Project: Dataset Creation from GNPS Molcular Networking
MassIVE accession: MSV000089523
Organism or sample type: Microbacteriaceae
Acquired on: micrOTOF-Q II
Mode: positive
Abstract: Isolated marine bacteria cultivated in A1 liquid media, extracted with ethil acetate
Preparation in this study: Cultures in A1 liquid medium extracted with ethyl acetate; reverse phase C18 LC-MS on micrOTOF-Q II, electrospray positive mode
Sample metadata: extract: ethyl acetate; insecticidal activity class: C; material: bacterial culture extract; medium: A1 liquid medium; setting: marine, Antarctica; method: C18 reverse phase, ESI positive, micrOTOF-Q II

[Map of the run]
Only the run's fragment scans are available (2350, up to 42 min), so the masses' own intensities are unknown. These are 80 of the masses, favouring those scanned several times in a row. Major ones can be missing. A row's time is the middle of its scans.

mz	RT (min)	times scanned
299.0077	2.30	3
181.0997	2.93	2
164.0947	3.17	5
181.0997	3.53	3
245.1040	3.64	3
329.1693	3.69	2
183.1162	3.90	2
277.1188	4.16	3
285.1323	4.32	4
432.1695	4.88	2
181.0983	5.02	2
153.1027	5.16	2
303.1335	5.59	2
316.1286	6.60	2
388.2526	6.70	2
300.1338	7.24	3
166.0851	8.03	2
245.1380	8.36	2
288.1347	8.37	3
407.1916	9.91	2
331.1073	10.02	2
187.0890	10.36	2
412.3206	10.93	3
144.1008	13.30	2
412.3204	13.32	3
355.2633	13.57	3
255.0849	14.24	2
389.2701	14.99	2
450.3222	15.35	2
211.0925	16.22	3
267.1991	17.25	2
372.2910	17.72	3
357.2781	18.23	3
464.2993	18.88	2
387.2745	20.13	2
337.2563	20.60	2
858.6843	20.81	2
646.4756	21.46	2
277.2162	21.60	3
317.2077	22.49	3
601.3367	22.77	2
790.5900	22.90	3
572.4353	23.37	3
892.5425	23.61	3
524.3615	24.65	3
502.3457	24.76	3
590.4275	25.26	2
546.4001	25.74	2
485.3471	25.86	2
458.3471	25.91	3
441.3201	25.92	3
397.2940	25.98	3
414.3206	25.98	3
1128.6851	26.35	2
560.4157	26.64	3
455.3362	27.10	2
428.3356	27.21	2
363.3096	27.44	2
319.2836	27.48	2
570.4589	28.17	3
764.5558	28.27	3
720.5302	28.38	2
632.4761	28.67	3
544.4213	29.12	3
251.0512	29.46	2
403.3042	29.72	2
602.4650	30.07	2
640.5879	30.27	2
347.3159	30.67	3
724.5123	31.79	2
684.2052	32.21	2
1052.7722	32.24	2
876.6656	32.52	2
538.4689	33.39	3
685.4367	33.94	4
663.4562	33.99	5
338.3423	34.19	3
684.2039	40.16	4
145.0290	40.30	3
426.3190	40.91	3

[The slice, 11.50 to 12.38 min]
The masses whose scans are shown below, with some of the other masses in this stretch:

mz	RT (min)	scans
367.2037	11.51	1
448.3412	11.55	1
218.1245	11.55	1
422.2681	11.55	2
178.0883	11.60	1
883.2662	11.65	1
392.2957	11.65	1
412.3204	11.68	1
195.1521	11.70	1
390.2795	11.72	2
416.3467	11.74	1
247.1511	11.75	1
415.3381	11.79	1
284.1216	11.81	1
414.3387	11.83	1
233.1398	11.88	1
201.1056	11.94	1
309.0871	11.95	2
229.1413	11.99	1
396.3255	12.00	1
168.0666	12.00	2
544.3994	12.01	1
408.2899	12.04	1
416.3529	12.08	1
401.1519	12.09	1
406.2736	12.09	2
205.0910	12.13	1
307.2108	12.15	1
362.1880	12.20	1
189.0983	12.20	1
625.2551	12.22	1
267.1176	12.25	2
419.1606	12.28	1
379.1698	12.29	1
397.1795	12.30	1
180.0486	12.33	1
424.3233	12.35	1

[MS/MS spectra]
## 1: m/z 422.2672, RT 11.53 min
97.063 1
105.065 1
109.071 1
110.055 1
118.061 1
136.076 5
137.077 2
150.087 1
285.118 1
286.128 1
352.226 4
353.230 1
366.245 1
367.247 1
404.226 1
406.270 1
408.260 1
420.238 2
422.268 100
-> Tentative composition C27H36NO3+. A better scan would help confirm this.

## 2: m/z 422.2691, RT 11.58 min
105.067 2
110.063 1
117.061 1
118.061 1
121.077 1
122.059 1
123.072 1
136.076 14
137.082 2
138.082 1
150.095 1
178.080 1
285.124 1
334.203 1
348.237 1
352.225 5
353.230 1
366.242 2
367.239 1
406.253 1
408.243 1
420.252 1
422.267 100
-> Tentative composition C27H36NO3+.

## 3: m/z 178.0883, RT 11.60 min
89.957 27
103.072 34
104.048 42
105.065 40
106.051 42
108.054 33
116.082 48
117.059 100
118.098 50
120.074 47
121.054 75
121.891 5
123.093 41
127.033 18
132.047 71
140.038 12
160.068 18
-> Formula: undetermined. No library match.

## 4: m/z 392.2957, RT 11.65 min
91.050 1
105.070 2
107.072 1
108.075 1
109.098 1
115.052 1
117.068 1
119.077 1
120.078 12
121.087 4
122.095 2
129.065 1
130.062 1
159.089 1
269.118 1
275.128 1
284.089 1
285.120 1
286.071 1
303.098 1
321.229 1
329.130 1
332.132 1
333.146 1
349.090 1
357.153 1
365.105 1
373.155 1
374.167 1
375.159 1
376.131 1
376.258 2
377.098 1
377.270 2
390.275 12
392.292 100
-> Small ions: 129.065 C5H9N2O2+, 105.070 C8H9+. Formula: undetermined. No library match.

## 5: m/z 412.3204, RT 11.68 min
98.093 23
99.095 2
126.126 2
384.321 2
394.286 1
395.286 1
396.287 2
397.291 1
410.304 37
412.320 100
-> Composition C27H42NO2+; not identified further.

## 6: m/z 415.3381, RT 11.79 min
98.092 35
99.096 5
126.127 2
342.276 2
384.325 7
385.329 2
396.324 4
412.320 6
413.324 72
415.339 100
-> Tentative composition C27H44NO2+. What was isolated is the M+1 isotope of that ion.

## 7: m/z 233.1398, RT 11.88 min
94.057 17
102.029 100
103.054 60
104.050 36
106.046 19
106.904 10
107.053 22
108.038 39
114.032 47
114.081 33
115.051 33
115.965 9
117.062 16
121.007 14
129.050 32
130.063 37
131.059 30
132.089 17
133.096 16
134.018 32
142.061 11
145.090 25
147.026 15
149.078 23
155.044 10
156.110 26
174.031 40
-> Small ions: 131.059 C8H7N2+. Formula: undetermined. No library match.

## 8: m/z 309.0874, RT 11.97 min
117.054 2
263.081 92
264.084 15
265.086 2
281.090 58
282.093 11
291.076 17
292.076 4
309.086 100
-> Neutral losses: H2O to 291.076, CO to 281.090, CH2O2 to 263.081. Likely Flazin, O=C(O)c1cc2c([nH]c3ccccc32)c(-c2ccc(CO)o2)n1 (C17H12N2O4, [M+H]+).
Chance of each structure for C17H12N2O4 [M+H]+: Flazin, O=C(O)c1cc2c([nH]c3ccccc32)c(-c2ccc(CO)o2)n1 0.74 | something else 0.26

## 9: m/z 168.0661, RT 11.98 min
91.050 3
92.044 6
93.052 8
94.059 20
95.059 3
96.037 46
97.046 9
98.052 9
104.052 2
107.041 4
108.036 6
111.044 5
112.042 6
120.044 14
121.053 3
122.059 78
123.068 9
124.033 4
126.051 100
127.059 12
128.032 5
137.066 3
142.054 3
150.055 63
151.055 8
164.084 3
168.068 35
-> Neutral losses: H2O to 150.055. Small ions: 111.044 C6H7O2+. Formula: undetermined. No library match.

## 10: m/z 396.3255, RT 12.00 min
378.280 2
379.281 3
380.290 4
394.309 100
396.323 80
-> Tentative composition C27H42NO+.

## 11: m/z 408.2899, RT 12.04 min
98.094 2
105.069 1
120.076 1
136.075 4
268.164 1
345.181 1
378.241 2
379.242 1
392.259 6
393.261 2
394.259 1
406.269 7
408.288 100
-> Small ions: 136.075 C8H10NO+, 105.069 C8H9+. Often a marker: 136.075 (tyrosine immonium); isomers are possible. Formula: undetermined. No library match.

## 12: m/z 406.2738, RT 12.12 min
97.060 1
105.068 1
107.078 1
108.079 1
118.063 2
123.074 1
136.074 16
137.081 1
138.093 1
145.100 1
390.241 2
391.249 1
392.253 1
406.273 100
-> Small ions: 145.100 C11H13+. Formula candidates: C27H36NO2+ 0.37. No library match.

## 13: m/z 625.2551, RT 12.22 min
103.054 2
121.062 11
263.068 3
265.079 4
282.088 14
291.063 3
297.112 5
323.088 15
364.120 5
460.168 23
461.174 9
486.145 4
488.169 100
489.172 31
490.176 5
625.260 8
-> Ion C36H37N2O8+, likely [M+H]+ of C36H36N2O8; structure open.
Chance of each structure for C36H36N2O8 [M+H]+: Cannabisin D, COc1cc(C2c3cc(O)c(OC)cc3C=C(C(=O)NCCc3ccc(O)cc3)C2C(=O)NCCc2ccc(O)cc2)ccc1O 0.11 | COc1cc(C2c3cc(O)c(OC)cc3C(=CC(=O)NCCc3ccc(O)cc3)C2C(=O)NCCc2ccc(O)cc2)ccc1O 0.05 | Grossamide or its isomer, COc1cc(C2Oc3c(OC)cc(C=CC(=O)NCCc4ccc(O)cc4)cc3C2C(=O)NCCc2ccc(O)cc2)ccc1O 0.03 | COc1cc(C=C(C(=O)NCCc2ccc(O)cc2)C(=Cc2ccc(O)c(OC)c2)C(=O)NCCc2ccc(O)cc2)ccc1O 0.03 | something else 0.78

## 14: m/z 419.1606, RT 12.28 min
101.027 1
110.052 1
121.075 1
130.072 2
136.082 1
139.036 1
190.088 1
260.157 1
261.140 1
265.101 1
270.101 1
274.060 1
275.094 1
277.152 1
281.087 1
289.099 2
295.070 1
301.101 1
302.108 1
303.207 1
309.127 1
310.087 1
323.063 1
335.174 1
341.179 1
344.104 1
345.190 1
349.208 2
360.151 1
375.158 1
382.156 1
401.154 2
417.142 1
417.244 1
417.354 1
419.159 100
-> Composition C19H28N2NaO5S+; not identified further. Another ion of the same compound would help confirm this.

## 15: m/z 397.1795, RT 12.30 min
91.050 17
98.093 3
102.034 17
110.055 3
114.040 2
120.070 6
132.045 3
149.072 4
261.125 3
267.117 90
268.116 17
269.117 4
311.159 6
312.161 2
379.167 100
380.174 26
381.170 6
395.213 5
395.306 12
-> Ion C19H29N2O5S+, likely [M+H]+ of C19H28N2O5S; structure open.
Chance of each structure for C19H28N2O5S [M+H]+: CC(C)(CO)C(O)C(=O)NCCC(=O)NCCSC(=O)Cc1ccccc1 (in silico) 0.22 | something else 0.78

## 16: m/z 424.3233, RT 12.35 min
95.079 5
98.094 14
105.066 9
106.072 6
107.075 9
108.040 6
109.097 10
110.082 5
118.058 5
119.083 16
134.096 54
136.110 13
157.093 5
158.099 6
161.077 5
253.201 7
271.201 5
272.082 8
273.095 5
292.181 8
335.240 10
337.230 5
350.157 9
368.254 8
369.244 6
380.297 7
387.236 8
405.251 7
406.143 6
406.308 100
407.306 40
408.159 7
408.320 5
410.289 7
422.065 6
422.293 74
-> Small ions: 134.096 C9H12N+, 105.066 C3H9N2O2+. Formula: undetermined. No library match.

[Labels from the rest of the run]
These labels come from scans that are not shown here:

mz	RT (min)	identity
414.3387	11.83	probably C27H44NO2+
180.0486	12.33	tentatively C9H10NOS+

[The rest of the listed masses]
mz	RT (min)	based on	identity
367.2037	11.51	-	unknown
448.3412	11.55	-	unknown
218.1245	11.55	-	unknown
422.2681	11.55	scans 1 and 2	tentatively C27H36NO3+
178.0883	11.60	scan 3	unknown
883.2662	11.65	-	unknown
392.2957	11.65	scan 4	unknown
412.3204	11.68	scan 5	probably C27H42NO2+
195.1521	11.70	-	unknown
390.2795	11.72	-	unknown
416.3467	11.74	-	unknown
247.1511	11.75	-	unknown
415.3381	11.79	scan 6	perhaps an isotope peak of C27H44NO2+
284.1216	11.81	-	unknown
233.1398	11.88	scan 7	unknown
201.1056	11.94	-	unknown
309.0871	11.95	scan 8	likely Flazin, C17H12N2O4 [M+H]+
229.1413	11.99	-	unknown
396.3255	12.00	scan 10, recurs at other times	tentatively C27H42NO+ (perhaps background, or a peak's tail)
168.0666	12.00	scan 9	unknown
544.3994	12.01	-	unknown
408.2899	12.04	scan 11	unknown
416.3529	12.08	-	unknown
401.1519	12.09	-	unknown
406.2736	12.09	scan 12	unknown
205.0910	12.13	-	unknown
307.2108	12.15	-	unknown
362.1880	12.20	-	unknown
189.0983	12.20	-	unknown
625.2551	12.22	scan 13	probably C36H36N2O8 [M+H]+
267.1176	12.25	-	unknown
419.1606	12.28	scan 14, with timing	probably [M+Na]+ of the molecule that gives 397.1795 (C19H28N2O5S)
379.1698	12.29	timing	probably [M+H-H2O]+ of the molecule that gives 397.1795 (C19H28N2O5S)
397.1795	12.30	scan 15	probably C19H28N2O5S [M+H]+
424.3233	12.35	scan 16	unknown

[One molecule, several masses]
- At 12.30 min, 3 masses probably come from one molecule, C19H28N2O5S: 397.1795 [M+H]+, 419.1606 [M+Na]+ and 379.1698 [M+H-H2O]+.